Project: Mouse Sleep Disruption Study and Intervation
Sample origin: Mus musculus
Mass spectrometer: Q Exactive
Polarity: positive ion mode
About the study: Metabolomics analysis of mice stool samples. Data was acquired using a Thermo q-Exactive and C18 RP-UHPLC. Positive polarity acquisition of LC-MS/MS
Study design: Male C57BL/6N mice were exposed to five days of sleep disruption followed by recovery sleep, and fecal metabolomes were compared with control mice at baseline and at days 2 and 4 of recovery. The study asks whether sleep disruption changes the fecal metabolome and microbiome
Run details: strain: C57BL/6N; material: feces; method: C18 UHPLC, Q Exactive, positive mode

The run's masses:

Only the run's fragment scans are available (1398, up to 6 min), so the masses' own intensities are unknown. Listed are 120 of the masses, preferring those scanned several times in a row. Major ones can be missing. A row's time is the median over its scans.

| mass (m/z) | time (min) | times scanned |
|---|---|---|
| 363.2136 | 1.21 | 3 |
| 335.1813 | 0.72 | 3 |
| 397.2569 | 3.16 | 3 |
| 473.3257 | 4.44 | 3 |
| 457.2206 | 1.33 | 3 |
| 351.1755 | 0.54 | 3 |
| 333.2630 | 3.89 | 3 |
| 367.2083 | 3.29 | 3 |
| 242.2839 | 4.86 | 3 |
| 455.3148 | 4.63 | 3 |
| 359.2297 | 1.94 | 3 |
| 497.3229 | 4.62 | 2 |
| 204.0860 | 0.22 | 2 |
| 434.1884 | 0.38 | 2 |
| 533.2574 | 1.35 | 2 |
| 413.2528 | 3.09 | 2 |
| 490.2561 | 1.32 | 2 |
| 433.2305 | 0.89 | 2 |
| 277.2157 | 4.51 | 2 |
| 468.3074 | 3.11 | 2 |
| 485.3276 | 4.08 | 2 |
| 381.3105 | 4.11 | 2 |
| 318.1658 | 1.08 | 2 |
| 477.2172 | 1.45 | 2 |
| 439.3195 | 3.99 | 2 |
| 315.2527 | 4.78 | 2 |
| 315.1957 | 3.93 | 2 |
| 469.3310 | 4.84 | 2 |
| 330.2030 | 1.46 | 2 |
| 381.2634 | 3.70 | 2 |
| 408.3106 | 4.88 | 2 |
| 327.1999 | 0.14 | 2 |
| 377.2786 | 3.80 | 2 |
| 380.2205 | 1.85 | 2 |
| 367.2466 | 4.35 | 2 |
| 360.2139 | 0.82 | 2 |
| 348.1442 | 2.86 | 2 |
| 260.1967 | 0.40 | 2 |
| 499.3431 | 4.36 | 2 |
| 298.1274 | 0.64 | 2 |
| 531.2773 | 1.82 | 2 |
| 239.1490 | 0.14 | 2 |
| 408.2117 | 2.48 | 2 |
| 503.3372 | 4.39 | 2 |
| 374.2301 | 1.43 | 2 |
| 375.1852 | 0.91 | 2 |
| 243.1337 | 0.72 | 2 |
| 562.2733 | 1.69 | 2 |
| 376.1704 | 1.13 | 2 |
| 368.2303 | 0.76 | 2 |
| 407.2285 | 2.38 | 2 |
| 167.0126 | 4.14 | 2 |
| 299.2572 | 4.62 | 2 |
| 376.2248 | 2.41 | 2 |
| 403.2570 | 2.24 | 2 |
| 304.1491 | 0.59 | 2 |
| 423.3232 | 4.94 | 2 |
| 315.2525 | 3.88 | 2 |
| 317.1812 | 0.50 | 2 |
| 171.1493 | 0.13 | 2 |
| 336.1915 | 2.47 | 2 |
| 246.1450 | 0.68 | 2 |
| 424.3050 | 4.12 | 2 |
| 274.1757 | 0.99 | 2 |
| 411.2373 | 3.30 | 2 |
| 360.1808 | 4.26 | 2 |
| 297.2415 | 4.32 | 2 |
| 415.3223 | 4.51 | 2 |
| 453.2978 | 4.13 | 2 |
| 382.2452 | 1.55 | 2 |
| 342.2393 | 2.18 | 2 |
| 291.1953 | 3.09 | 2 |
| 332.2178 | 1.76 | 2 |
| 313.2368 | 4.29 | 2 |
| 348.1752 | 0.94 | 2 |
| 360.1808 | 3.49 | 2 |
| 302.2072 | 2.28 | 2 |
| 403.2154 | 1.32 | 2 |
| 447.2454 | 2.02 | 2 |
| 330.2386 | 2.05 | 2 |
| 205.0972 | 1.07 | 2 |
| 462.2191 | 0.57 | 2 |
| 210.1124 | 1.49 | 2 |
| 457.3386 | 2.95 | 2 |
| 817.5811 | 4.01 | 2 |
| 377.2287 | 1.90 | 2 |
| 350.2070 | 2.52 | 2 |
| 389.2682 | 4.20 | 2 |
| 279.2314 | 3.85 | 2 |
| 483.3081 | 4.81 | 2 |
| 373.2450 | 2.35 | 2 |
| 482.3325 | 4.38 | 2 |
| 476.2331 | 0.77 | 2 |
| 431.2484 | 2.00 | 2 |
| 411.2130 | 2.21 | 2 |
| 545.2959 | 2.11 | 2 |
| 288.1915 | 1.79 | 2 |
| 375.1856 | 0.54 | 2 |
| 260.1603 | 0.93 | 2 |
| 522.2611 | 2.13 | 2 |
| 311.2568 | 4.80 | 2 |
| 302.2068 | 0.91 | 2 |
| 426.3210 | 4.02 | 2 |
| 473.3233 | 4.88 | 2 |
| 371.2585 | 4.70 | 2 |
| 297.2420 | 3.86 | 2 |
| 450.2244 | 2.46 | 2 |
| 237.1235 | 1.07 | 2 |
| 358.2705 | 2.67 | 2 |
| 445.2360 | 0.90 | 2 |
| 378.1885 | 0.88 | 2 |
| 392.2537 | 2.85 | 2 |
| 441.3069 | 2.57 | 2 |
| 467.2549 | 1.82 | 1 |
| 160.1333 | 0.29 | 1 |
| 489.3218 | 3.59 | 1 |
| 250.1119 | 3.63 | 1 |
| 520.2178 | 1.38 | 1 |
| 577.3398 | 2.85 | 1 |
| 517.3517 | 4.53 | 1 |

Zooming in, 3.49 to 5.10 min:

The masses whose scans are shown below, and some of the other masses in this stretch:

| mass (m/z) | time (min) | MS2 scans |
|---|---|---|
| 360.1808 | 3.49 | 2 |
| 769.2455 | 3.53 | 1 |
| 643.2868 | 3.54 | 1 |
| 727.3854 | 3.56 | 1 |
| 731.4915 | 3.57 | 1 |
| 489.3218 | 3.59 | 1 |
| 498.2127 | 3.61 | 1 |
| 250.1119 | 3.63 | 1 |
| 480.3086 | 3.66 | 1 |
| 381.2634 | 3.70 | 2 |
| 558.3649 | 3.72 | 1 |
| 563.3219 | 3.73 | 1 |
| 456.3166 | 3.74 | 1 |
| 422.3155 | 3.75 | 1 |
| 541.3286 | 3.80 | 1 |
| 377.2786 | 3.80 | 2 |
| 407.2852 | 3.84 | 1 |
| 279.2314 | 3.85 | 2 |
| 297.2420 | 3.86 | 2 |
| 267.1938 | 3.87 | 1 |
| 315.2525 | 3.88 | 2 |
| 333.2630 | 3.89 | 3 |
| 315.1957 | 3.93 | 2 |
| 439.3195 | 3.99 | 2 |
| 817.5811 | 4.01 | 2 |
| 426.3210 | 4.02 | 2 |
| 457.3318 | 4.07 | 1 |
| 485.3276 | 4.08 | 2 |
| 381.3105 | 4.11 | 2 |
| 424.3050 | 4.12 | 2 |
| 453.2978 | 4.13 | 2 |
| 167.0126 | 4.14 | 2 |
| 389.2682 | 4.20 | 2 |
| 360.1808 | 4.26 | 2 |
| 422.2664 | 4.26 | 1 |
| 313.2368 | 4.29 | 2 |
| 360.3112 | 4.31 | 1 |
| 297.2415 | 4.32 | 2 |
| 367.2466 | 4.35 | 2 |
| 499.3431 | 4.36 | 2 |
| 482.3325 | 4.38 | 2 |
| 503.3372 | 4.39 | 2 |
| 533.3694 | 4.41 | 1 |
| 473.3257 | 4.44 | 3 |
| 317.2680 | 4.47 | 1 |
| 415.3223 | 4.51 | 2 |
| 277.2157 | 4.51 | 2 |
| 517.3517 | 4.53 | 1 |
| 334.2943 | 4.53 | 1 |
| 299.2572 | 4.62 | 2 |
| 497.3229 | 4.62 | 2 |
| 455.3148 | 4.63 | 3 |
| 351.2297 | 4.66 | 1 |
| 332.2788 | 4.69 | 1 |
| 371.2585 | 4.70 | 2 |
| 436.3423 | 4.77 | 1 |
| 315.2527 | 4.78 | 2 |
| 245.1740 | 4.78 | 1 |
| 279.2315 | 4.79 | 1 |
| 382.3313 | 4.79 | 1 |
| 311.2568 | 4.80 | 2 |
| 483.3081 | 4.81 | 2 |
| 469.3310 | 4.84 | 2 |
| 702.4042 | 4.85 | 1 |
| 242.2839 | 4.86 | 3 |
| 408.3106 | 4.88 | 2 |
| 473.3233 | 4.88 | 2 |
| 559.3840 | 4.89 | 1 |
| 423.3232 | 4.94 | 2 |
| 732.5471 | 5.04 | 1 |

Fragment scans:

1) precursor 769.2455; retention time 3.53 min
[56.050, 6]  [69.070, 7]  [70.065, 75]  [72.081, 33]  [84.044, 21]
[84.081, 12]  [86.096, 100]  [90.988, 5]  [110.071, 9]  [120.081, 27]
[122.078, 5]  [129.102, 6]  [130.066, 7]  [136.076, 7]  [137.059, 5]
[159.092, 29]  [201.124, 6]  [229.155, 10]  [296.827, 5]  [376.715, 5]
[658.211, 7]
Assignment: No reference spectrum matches. No formula scored well. Fragments with one fitting formula: 159.092 C10H11N2+, 136.076 C8H10NO+, 130.066 C9H8N+, 110.071 C5H8N3+, 86.096 C5H12N+, 84.081 C5H10N+, 84.044 C4H6NO+, 72.081 C4H10N+, 70.065 C4H8N+, 69.070 C5H9+, 56.050 C3H6N+.

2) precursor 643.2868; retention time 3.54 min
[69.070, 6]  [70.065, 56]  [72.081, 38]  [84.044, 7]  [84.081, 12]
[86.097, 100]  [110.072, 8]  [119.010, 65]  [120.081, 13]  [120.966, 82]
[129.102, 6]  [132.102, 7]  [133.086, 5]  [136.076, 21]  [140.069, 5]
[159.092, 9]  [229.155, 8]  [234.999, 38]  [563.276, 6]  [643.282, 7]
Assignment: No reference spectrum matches. No formula scored well. Fragments with one fitting formula: 133.086 C6H13O3+, 86.097 C5H12N+, 84.081 C5H10N+, 84.044 C4H6NO+, 72.081 C4H10N+, 70.065 C4H8N+, 69.070 C5H9+.

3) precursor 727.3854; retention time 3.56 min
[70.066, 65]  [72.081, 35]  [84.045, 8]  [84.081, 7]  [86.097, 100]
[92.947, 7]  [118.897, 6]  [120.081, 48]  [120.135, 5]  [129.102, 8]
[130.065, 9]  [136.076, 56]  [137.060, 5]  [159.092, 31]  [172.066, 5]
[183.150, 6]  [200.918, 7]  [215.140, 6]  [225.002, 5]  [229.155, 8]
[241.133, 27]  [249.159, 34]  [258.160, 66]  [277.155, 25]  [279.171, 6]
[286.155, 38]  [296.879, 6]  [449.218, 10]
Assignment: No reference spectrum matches. No formula scored well. Fragments with one fitting formula: 159.092 C10H11N2+, 136.076 C8H10NO+, 130.065 C9H8N+, 86.097 C5H12N+, 84.081 C5H10N+, 84.045 C4H6NO+, 72.081 C4H10N+, 70.066 C4H8N+.

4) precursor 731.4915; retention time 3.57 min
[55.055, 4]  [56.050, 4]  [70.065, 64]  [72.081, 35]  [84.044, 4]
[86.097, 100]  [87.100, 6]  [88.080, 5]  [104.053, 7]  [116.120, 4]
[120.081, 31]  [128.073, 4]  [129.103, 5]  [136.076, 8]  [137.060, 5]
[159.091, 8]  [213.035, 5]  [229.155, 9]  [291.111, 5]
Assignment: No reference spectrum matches. No formula scored well. Fragments with one fitting formula: 136.076 C8H10NO+, 86.097 C5H12N+, 72.081 C4H10N+, 70.065 C4H8N+.

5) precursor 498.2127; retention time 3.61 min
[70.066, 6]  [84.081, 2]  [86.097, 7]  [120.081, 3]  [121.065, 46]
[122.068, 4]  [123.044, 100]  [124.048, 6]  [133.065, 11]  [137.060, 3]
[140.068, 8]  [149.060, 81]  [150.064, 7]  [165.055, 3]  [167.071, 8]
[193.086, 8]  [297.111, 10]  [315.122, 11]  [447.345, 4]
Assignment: Tentative composition C27H32NO8+. Confidence 0.55.
Peak formulas, by exact mass:
  m/z 315.122 C18H19O5+
  m/z 297.111 C18H17O4+
  m/z 193.086 C11H13O3+
  m/z 167.071 C9H11O3+
  m/z 149.060 C9H9O2+
  m/z 133.065 C9H9O+
  m/z 123.044 C7H7O2+
  m/z 121.065 C8H9O+
  m/z 86.097 C5H12N+
  m/z 70.066 C4H8N+

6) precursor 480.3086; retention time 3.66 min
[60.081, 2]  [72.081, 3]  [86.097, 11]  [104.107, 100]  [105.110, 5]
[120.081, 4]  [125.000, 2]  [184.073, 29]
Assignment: Tentatively the lipid LPC 15:1 (C23H46NO7P, [M+H]+). Confidence 0.56.
Peak formulas, by exact mass:
  m/z 184.073 C5H15NO4P+
  m/z 104.107 C5H14NO+
  m/z 86.097 C5H12N+

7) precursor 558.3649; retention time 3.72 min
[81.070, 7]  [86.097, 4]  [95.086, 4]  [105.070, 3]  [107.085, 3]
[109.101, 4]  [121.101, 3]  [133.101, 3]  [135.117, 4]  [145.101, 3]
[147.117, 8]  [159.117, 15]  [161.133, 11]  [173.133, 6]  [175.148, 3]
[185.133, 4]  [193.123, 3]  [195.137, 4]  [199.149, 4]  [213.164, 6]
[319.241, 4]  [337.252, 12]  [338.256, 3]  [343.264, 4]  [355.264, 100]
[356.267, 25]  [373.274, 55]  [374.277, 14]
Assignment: Ion C29H52NO9+, likely [M+NH4]+ of C29H48O9; structure open. Much of the strong signal is not assigned to this ion.

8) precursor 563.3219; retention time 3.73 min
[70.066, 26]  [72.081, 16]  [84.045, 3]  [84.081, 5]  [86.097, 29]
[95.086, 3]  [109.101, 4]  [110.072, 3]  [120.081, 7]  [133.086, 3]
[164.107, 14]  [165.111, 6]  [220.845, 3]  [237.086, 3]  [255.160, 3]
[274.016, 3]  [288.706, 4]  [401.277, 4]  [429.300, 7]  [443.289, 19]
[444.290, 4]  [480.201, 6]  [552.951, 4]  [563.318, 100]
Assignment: Comes out with scan 7, and together they fit one molecule, C29H48O9, as [M+NH4]+ there and [M+Na]+ here. Going by this scan only: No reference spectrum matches. No formula scored well. Fragments with one fitting formula: 133.086 C6H13O3+, 109.101 C8H13+, 95.086 C7H11+, 86.097 C5H12N+, 84.081 C5H10N+, 84.045 C4H6NO+, 72.081 C4H10N+, 70.066 C4H8N+.

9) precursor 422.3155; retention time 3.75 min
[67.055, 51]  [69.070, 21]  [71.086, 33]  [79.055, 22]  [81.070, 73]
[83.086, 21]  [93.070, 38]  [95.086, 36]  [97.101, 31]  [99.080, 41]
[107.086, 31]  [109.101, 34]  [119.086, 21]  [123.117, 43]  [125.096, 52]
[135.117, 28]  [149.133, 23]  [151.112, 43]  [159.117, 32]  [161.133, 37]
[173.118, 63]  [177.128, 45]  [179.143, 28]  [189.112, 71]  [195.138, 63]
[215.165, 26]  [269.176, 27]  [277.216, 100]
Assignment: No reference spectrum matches. No formula scored well. Fragments with one fitting formula: 173.118 C9H17O3+, 161.133 C12H17+, 159.117 C12H15+, 149.133 C11H17+, 135.117 C10H15+, 123.117 C9H15+, 119.086 C9H11+, 109.101 C8H13+, 107.086 C8H11+, 97.101 C7H13+, 95.086 C7H11+, 93.070 C7H9+, 83.086 C6H11+, 81.070 C6H9+, 79.055 C6H7+, 71.086 C5H11+, 69.070 C5H9+, 67.055 C5H7+.

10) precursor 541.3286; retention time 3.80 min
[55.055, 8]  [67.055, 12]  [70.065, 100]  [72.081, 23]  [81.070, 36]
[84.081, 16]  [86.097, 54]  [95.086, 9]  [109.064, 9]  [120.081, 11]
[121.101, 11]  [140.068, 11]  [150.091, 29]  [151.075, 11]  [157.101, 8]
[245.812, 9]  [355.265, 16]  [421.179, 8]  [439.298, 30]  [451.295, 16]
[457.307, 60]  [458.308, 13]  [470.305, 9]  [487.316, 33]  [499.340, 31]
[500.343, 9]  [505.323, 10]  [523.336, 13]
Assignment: Tentative composition C32H41N6O2+. Confidence 0.55.
Peak formulas, by exact mass:
  m/z 487.316 C29H39N6O+
  m/z 457.307 C28H37N6+
  m/z 451.295 C26H37N5O2+•
  m/z 439.298 C30H37N3+•
  m/z 355.265 C24H35O2+
  m/z 157.101 C12H13+
  m/z 151.075 C9H11O2+
  m/z 150.091 C9H12NO+
  m/z 121.101 C9H13+
  m/z 109.064 C7H9O+
  m/z 95.086 C7H11+
  m/z 86.097 C5H12N+
  m/z 84.081 C5H10N+
  m/z 81.070 C6H9+
  m/z 72.081 C4H10N+
  m/z 70.065 C4H8N+
  m/z 67.055 C5H7+
  m/z 55.055 C4H7+

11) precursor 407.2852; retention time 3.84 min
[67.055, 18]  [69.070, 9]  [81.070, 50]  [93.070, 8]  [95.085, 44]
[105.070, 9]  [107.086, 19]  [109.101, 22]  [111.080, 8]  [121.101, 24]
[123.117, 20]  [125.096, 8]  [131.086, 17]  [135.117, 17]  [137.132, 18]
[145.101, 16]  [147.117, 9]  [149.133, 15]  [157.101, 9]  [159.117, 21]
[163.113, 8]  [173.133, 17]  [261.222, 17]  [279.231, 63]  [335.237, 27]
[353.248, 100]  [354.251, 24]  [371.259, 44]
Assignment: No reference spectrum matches. No formula scored well. Fragments with one fitting formula: 173.133 C13H17+, 163.113 C11H15O+, 159.117 C12H15+, 157.101 C12H13+, 149.133 C11H17+, 147.117 C11H15+, 145.101 C11H13+, 137.132 C10H17+, 135.117 C10H15+, 131.086 C10H11+, 123.117 C9H15+, 121.101 C9H13+, 109.101 C8H13+, 107.086 C8H11+, 105.070 C8H9+, 95.085 C7H11+, 93.070 C7H9+, 81.070 C6H9+, 69.070 C5H9+, 67.055 C5H7+.

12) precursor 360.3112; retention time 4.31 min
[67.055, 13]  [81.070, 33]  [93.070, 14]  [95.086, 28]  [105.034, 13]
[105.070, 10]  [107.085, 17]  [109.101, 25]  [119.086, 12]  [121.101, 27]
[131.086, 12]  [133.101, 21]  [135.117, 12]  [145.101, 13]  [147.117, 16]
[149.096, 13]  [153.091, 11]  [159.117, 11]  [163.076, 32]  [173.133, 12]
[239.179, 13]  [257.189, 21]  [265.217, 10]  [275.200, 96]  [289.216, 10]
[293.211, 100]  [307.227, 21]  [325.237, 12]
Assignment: Ion C20H42NO4+, likely [M+NH4]+ of C20H38O4; structure open. A better scan would help confirm this. Confidence 0.76.
Peak formulas, by exact mass:
  m/z 265.217 C17H29O2+
  m/z 173.133 C13H17+
  m/z 159.117 C12H15+
  m/z 153.091 C9H13O2+
  m/z 149.096 C10H13O+
  m/z 147.117 C11H15+
  m/z 145.101 C11H13+
  m/z 135.117 C10H15+
  m/z 133.101 C10H13+
  m/z 131.086 C10H11+
  m/z 121.101 C9H13+
  m/z 119.086 C9H11+
  m/z 109.101 C8H13+
  m/z 107.085 C8H11+
  m/z 105.070 C8H9+
  m/z 105.034 C7H5O+
  m/z 95.086 C7H11+
  m/z 93.070 C7H9+
  m/z 81.070 C6H9+
  m/z 67.055 C5H7+

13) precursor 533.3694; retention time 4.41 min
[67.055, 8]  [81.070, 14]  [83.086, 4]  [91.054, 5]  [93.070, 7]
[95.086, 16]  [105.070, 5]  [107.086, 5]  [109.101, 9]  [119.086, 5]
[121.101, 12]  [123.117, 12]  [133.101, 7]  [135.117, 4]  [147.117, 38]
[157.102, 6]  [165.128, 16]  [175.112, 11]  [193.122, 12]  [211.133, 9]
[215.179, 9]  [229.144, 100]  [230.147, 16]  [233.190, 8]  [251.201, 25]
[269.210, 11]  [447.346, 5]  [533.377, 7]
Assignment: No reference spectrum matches. Formula candidates: C28H53O9+ 0.50. Fragments with one fitting formula: 165.128 C11H17O+, 157.102 C12H13+, 147.117 C11H15+, 133.101 C10H13+, 123.117 C9H15+, 121.101 C9H13+, 109.101 C8H13+, 107.086 C8H11+, 105.070 C8H9+, 95.086 C7H11+, 93.070 C7H9+, 81.070 C6H9+, 67.055 C5H7+.

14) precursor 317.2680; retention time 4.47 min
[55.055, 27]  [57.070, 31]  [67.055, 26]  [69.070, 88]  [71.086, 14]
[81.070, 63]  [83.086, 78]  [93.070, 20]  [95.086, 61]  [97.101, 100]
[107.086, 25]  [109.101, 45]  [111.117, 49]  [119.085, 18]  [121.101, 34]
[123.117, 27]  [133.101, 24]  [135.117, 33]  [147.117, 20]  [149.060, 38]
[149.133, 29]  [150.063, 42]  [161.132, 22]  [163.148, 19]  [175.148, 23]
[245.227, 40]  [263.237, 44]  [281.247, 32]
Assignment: Likely 9,10-Dihydroxystearic acid, CCCCCCCCC(O)C(O)CCCCCCCC(=O)O or a close isomer (C18H36O4, [M+H]+). Confidence 0.83. Likely class: Fatty Acyls.
Peak formulas, by exact mass:
  m/z 281.247 C18H33O2+
  m/z 263.237 C18H31O+
  m/z 245.227 C18H29+
  m/z 163.148 C12H19+
  m/z 161.132 C12H17+
  m/z 149.133 C11H17+
  m/z 147.117 C11H15+
  m/z 135.117 C10H15+
  m/z 133.101 C10H13+
  m/z 123.117 C9H15+
  m/z 121.101 C9H13+
  m/z 119.085 C9H11+
  m/z 111.117 C8H15+
  m/z 109.101 C8H13+
  m/z 107.086 C8H11+
  m/z 97.101 C7H13+
  m/z 95.086 C7H11+
  m/z 93.070 C7H9+
  m/z 83.086 C6H11+
  m/z 81.070 C6H9+
  m/z 71.086 C5H11+
  m/z 69.070 C5H9+
  m/z 67.055 C5H7+
  m/z 57.070 C4H9+
  m/z 55.055 C4H7+

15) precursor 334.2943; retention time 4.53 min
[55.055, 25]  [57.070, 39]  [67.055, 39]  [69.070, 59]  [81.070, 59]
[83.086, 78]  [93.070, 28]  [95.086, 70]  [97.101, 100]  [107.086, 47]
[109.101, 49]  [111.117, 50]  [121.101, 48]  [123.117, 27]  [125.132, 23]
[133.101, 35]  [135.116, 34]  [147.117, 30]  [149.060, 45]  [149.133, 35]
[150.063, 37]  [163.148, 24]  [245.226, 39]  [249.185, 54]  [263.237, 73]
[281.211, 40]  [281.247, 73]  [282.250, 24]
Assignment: Appears at about the same time as scan 14, and together they fit one molecule, C18H36O4, as [M+H]+ there and [M+NH4]+ here. Likely 9,10-Dihydroxystearic acid, CCCCCCCCC(O)C(O)CCCCCCCC(=O)O or a close isomer (C18H36O4, [M+NH4]+). Confidence 0.88. Likely class: Fatty Acyls.
Candidates for C18H36O4 [M+NH4]+, with the chance of each:
  47% 9,10-Dihydroxystearic acid, CCCCCCCCC(O)C(O)CCCCCCCC(=O)O
  5% 9,18-dihydroxyoctadecanoic acid, O=C(O)CCCCCCCC(O)CCCCCCCCCO
  4% 10,11-dihydroxy stearic acid, CCCCCCCC(O)C(O)CCCCCCCCC(=O)O
  4% 10,18-dihydroxyoctadecanoic acid, O=C(O)CCCCCCCCC(O)CCCCCCCCO
  3% 8,10-dihydroxyoctadecanoic acid, CCCCCCCCC(O)CC(O)CCCCCCC(=O)O
  37% none of these
Peak formulas, by exact mass:
  m/z 281.247 C18H33O2+
  m/z 263.237 C18H31O+
  m/z 245.226 C18H29+
  m/z 163.148 C12H19+
  m/z 149.133 C11H17+
  m/z 147.117 C11H15+
  m/z 135.116 C10H15+
  m/z 133.101 C10H13+
  m/z 125.132 C9H17+
  m/z 123.117 C9H15+
  m/z 121.101 C9H13+
  m/z 111.117 C8H15+
  m/z 109.101 C8H13+
  m/z 107.086 C8H11+
  m/z 97.101 C7H13+
  m/z 95.086 C7H11+
  m/z 93.070 C7H9+
  m/z 83.086 C6H11+
  m/z 81.070 C6H9+
  m/z 69.070 C5H9+
  m/z 67.055 C5H7+
  m/z 57.070 C4H9+
  m/z 55.055 C4H7+

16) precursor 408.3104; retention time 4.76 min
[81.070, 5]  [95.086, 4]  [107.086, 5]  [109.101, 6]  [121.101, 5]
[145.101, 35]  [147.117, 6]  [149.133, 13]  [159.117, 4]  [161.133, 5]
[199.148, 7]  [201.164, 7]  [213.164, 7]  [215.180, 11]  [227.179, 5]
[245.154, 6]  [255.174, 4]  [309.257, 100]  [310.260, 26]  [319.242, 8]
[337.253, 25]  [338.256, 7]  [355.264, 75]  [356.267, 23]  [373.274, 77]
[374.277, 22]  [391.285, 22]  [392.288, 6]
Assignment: Formula C24H38O4, ion [M+NH4]+. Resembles 12-Ketolithocholic acid (C1CC(C(C)CCC(=O)O)C2(C)C(=O)CC3C(CCC4CC(O)CCC43C)C12) but not peak for peak; possibly an isomer.
Peak formulas, by exact mass:
  m/z 391.285 C24H39O4+
  m/z 373.274 C24H37O3+
  m/z 355.264 C24H35O2+
  m/z 337.253 C24H33O+
  m/z 309.257 C23H33+
  m/z 215.180 C16H23+
  m/z 213.164 C16H21+
  m/z 201.164 C15H21+
  m/z 199.148 C15H19+
  m/z 161.133 C12H17+
  m/z 159.117 C12H15+
  m/z 149.133 C11H17+
  m/z 147.117 C11H15+
  m/z 145.101 C11H13+
  m/z 121.101 C9H13+
  m/z 109.101 C8H13+
  m/z 107.086 C8H11+
  m/z 95.086 C7H11+
  m/z 81.070 C6H9+

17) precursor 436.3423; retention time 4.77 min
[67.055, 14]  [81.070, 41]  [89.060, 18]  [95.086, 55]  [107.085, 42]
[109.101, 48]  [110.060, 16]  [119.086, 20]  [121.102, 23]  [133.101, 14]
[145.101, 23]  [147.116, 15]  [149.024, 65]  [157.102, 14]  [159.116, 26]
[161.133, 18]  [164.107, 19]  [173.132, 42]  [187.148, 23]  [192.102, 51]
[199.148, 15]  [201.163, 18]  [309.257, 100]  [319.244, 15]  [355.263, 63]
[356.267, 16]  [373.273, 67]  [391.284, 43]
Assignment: Ion formula C26H46NO4+; adduct and structure open. Confidence 0.99. Likely class: Steroids and steroid derivatives.
Peak formulas, by exact mass:
  m/z 391.284 C24H39O4+
  m/z 373.273 C24H37O3+
  m/z 355.263 C24H35O2+
  m/z 309.257 C23H33+
  m/z 201.163 C15H21+
  m/z 199.148 C15H19+
  m/z 192.102 C11H14NO2+
  m/z 187.148 C14H19+
  m/z 173.132 C13H17+
  m/z 164.107 C10H14NO+
  m/z 161.133 C12H17+
  m/z 159.116 C12H15+
  m/z 157.102 C12H13+
  m/z 149.024 C8H5O3+
  m/z 147.116 C11H15+
  m/z 145.101 C11H13+
  m/z 133.101 C10H13+
  m/z 121.102 C9H13+
  m/z 119.086 C9H11+
  m/z 109.101 C8H13+
  m/z 107.085 C8H11+
  m/z 95.086 C7H11+
  m/z 81.070 C6H9+
  m/z 67.055 C5H7+

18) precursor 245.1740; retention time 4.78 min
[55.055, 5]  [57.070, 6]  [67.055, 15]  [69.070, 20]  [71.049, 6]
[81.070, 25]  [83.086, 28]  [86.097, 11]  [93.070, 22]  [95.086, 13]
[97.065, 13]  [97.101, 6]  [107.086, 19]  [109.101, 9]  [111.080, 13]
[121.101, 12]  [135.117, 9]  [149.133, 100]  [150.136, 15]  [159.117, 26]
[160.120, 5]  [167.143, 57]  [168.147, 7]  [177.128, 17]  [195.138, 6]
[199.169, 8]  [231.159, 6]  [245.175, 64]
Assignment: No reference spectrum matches. No formula scored well. Fragments with one fitting formula: 109.101 C8H13+, 97.101 C7H13+, 95.086 C7H11+, 86.097 C5H12N+, 83.086 C6H11+, 81.070 C6H9+, 71.049 C4H7O+, 69.070 C5H9+, 67.055 C5H7+, 57.070 C4H9+, 55.055 C4H7+.

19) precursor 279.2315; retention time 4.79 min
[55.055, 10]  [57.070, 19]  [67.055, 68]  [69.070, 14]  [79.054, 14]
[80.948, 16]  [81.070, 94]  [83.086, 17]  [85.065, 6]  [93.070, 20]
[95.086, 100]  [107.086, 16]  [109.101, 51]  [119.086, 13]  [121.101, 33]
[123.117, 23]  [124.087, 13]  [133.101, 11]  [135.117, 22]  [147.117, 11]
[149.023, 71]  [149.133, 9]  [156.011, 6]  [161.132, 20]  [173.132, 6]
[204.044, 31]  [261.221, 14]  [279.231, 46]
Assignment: Ion formula C18H31O2+; adduct and structure open. Confidence 1.00.
Peak formulas, by exact mass:
  m/z 279.231 C18H31O2+ precursor
  m/z 261.221 C18H29O+
  m/z 161.132 C12H17+
  m/z 149.133 C11H17+
  m/z 147.117 C11H15+
  m/z 135.117 C10H15+
  m/z 133.101 C10H13+
  m/z 123.117 C9H15+
  m/z 121.101 C9H13+
  m/z 119.086 C9H11+
  m/z 109.101 C8H13+
  m/z 107.086 C8H11+
  m/z 95.086 C7H11+
  m/z 93.070 C7H9+
  m/z 85.065 C5H9O+
  m/z 83.086 C6H11+
  m/z 81.070 C6H9+
  m/z 79.054 C6H7+
  m/z 69.070 C5H9+
  m/z 67.055 C5H7+
  m/z 57.070 C4H9+
  m/z 55.055 C4H7+

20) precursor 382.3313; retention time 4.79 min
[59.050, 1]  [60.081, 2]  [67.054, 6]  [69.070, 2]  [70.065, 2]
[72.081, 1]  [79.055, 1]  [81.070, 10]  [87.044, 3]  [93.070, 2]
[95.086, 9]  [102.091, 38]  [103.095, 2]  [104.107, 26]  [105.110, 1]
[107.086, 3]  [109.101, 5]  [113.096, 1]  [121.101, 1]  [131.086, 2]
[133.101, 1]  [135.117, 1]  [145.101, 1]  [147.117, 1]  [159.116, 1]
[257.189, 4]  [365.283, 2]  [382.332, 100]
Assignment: Ion formula C23H44NO3+; adduct and structure open. Confidence 1.00. Likely class: Fatty Acyls.
Peak formulas, by exact mass:
  m/z 382.332 C23H44NO3+ precursor
  m/z 131.086 C10H11+
  m/z 109.101 C8H13+
  m/z 107.086 C8H11+
  m/z 104.107 C5H14NO+
  m/z 102.091 C5H12NO+
  m/z 95.086 C7H11+
  m/z 93.070 C7H9+
  m/z 87.044 C4H7O2+
  m/z 81.070 C6H9+
  m/z 70.065 C4H8N+
  m/z 69.070 C5H9+
  m/z 67.054 C5H7+
  m/z 60.081 C3H10N+

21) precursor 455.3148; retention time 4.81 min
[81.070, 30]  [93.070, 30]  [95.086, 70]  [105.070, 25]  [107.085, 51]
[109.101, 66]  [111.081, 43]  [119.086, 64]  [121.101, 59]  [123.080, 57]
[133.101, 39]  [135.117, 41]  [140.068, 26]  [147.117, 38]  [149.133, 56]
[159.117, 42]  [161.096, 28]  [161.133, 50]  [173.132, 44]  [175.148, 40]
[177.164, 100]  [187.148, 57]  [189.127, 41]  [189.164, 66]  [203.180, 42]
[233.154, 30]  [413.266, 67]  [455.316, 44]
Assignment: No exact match. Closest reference: Asiatic Acid, CC1CCC2(C(=O)O)CCC3(C)C(=CCC4C5(C)CC(O)C(O)C(C)(CO)C5CCC43C)C2C1C ([M+H-H2O]+ 471.3469), shifted by -16.0313 (-CH4). That gives C29H43O4+. The formula is firmer than the structure.
Peak formulas, by exact mass:
  m/z 455.316 C29H43O4+ precursor
  m/z 203.180 C15H23+
  m/z 189.164 C14H21+
  m/z 189.127 C13H17O+
  m/z 187.148 C14H19+
  m/z 177.164 C13H21+
  m/z 175.148 C13H19+
  m/z 173.132 C13H17+
  m/z 161.133 C12H17+
  m/z 159.117 C12H15+
  m/z 149.133 C11H17+
  m/z 147.117 C11H15+
  m/z 135.117 C10H15+
  m/z 133.101 C10H13+
  m/z 121.101 C9H13+
  m/z 119.086 C9H11+
  m/z 109.101 C8H13+
  m/z 107.085 C8H11+
  m/z 105.070 C8H9+
  m/z 95.086 C7H11+
  m/z 93.070 C7H9+
  m/z 81.070 C6H9+

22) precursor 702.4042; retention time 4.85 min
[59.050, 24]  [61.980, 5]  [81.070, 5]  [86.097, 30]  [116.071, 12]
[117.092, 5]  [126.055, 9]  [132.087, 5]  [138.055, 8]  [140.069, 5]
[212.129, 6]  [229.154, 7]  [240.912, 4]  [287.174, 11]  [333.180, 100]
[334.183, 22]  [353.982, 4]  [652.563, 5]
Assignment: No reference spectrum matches. No formula scored well. Fragments with one fitting formula: 138.055 C7H8NO2+, 117.092 C6H13O2+, 116.071 C5H10NO2+, 86.097 C5H12N+, 81.070 C6H9+, 59.050 C3H7O+.

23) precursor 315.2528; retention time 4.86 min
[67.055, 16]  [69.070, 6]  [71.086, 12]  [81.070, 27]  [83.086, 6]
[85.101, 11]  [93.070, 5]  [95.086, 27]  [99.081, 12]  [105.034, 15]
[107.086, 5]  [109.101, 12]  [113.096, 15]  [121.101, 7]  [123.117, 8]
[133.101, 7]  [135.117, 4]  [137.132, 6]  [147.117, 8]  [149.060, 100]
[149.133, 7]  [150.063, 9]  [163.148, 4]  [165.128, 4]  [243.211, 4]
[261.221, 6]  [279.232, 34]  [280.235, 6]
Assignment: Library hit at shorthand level: FA 18:1;O2 | C18H34O4 | [M+H]+.
Peak formulas, by exact mass:
  m/z 279.232 C18H31O2+
  m/z 261.221 C18H29O+
  m/z 243.211 C18H27+
  m/z 165.128 C11H17O+
  m/z 163.148 C12H19+
  m/z 149.133 C11H17+
  m/z 147.117 C11H15+
  m/z 137.132 C10H17+
  m/z 135.117 C10H15+
  m/z 133.101 C10H13+
  m/z 123.117 C9H15+
  m/z 121.101 C9H13+
  m/z 113.096 C7H13O+
  m/z 109.101 C8H13+
  m/z 107.086 C8H11+
  m/z 105.034 C7H5O+
  m/z 99.081 C6H11O+
  m/z 95.086 C7H11+
  m/z 93.070 C7H9+
  m/z 85.101 C6H13+
  m/z 83.086 C6H11+
  m/z 81.070 C6H9+
  m/z 71.086 C5H11+
  m/z 69.070 C5H9+
  m/z 67.055 C5H7+

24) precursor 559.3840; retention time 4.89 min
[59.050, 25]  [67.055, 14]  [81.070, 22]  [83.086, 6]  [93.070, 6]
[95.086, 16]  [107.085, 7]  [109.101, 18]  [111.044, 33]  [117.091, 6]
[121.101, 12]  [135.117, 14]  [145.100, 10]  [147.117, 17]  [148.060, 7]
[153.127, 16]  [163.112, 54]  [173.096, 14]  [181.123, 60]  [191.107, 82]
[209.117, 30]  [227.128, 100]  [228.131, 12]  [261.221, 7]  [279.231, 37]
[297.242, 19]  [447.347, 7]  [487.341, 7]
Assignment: Ion C30H55O9+, likely [M+H]+ of C30H54O9; structure open. Confidence 0.77.
Peak formulas, by exact mass:
  m/z 487.341 C30H47O5+
  m/z 447.347 C28H47O4+
  m/z 297.242 C18H33O3+
  m/z 279.231 C18H31O2+
  m/z 261.221 C18H29O+
  m/z 227.128 C12H19O4+
  m/z 209.117 C12H17O3+
  m/z 191.107 C12H15O2+
  m/z 181.123 C11H17O2+
  m/z 173.096 C12H13O+
  m/z 163.112 C11H15O+
  m/z 153.127 C10H17O+
  m/z 147.117 C11H15+
  m/z 145.100 C11H13+
  m/z 135.117 C10H15+
  m/z 121.101 C9H13+
  m/z 117.091 C6H13O2+
  m/z 111.044 C6H7O2+
  m/z 109.101 C8H13+
  m/z 107.085 C8H11+
  m/z 95.086 C7H11+
  m/z 93.070 C7H9+
  m/z 83.086 C6H11+
  m/z 81.070 C6H9+
  m/z 67.055 C5H7+
  m/z 59.050 C3H7O+

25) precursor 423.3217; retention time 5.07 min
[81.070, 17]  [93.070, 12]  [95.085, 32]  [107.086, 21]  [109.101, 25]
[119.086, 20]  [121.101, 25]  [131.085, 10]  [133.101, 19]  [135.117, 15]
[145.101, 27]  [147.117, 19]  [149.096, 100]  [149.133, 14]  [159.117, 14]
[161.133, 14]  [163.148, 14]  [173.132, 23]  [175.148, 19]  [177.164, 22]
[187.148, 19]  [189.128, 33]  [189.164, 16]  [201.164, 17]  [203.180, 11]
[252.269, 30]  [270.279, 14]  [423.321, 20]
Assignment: Tentative composition C24H43N2O4+. A better scan would help confirm this. Confidence 0.85.
Peak formulas, by exact mass:
  m/z 423.321 C24H43N2O4+ precursor
  m/z 270.279 C17H36NO+
  m/z 252.269 C17H34N+
  m/z 203.180 C15H23+
  m/z 201.164 C15H21+
  m/z 189.164 C14H21+
  m/z 189.128 C13H17O+
  m/z 187.148 C14H19+
  m/z 177.164 C13H21+
  m/z 175.148 C13H19+
  m/z 173.132 C13H17+
  m/z 163.148 C12H19+
  m/z 161.133 C12H17+
  m/z 159.117 C12H15+
  m/z 149.133 C11H17+
  m/z 149.096 C10H13O+
  m/z 147.117 C11H15+
  m/z 145.101 C11H13+
  m/z 135.117 C10H15+
  m/z 133.101 C10H13+
  m/z 131.085 C10H11+
  m/z 121.101 C9H13+
  m/z 119.086 C9H11+
  m/z 109.101 C8H13+
  m/z 107.086 C8H11+
  m/z 95.085 C7H11+
  m/z 93.070 C7H9+
  m/z 81.070 C6H9+

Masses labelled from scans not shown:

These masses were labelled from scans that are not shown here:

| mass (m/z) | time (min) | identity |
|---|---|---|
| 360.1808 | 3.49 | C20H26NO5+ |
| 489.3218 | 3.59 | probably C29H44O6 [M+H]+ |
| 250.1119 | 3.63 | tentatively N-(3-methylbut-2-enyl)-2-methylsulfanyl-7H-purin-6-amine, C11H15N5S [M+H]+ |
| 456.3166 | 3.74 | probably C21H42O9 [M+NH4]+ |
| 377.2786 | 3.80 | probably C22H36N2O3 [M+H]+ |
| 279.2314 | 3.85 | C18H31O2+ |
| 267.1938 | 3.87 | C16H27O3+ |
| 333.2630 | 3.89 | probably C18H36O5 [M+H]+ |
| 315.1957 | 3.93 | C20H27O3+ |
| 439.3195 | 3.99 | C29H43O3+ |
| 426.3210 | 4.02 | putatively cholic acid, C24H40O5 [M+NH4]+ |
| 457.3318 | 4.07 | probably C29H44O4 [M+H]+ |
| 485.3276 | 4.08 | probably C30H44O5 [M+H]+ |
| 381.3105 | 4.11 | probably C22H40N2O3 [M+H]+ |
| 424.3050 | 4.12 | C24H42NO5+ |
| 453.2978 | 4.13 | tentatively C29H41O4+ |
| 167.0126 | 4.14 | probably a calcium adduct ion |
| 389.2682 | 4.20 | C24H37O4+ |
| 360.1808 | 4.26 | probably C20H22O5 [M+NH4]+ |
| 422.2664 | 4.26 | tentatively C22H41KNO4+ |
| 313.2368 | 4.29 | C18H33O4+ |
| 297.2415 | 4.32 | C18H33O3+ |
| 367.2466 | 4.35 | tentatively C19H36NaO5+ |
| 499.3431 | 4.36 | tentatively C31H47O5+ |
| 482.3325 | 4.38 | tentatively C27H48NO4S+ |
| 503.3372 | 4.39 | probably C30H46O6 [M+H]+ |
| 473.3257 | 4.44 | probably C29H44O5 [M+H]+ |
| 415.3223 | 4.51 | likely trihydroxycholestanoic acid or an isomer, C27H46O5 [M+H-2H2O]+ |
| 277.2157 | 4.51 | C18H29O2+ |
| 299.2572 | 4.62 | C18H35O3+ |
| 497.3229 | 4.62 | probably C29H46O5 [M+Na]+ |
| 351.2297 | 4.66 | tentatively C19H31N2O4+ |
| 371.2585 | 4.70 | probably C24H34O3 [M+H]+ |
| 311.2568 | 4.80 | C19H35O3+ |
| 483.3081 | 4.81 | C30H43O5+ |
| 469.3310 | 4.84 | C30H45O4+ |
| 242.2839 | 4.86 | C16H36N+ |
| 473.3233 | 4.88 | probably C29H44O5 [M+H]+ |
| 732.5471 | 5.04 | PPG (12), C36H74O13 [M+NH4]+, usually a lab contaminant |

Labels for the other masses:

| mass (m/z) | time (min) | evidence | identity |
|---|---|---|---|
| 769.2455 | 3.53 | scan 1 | unknown |
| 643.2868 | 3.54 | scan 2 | unknown |
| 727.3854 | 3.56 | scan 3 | unknown |
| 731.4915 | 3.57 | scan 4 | unknown |
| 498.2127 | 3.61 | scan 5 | tentatively C27H32NO8+ |
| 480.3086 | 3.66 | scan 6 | tentatively LPC 15:1, C23H46NO7P [M+H]+ |
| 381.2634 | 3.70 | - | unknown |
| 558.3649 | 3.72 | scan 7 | probably C29H48O9 [M+NH4]+ (the spectrum may be mixed) |
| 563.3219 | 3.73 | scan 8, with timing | probably [M+Na]+ of the molecule that gives 558.3649 (C29H48O9) |
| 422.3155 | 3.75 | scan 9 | unknown |
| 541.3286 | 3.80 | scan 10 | tentatively C32H41N6O2+ |
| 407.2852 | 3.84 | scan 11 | unknown |
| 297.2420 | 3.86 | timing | probably [M+H-2H2O]+ of the molecule that gives 333.2630 (C18H36O5) |
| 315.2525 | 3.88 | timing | probably [M+H-H2O]+ of the molecule that gives 333.2630 (C18H36O5) |
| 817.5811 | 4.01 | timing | probably [2M+H]+ of the molecule that gives 426.3210 (putatively cholic acid) |
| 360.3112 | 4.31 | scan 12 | probably C20H38O4 [M+NH4]+ |
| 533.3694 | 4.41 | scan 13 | unknown |
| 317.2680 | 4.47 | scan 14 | likely 9,10-Dihydroxystearic acid or an isomer, C18H36O4 [M+H]+ |
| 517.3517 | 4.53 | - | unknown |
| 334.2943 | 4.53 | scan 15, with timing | probably [M+NH4]+ of the molecule that gives 317.2680 (likely 9,10-Dihydroxystearic acid or an isomer) |
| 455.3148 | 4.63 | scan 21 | C29H43O4+ |
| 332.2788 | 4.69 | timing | probably [M+NH4]+ of the molecule that gives 315.2527 (putatively FA 18:1;O2) |
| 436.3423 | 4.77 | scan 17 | C26H46NO4+ |
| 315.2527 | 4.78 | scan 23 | putatively FA 18:1;O2, C18H34O4 [M+H]+ |
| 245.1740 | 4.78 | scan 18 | unknown |
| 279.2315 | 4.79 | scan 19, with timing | probably [M+H-2H2O]+ of the molecule that gives 315.2527 (putatively FA 18:1;O2) |
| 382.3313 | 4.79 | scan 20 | C23H44NO3+ |
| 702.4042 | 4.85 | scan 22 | unknown |
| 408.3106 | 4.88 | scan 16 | tentatively 12-Ketolithocholic acid or an isomer, C24H38O4 [M+NH4]+ |
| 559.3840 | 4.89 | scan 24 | probably C30H54O9 [M+H]+ |
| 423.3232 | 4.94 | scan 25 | tentatively C24H43N2O4+ |

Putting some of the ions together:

- At 3.72 min, 2 masses probably come from one molecule, C29H48O9: 558.3649 [M+NH4]+ and 563.3219 [M+Na]+.
- At 3.89 min, 3 masses probably come from one molecule, C18H36O5: 333.2630 [M+H]+, 315.2525 [M+H-H2O]+ and 297.2420 [M+H-2H2O]+.
- At 4.02 min, 2 masses probably come from one molecule, putatively cholic acid (C24H40O5): 426.3210 [M+NH4]+ and 817.5811 [2M+H]+.
- At 4.47 min, 2 masses probably come from one molecule, likely 9,10-Dihydroxystearic acid or an isomer (C18H36O4): 317.2680 [M+H]+ and 334.2943 [M+NH4]+.
- At 4.78 min, 3 masses probably come from one molecule, putatively FA 18:1;O2 (C18H34O4): 315.2527 [M+H]+, 332.2788 [M+NH4]+ and 279.2315 [M+H-2H2O]+.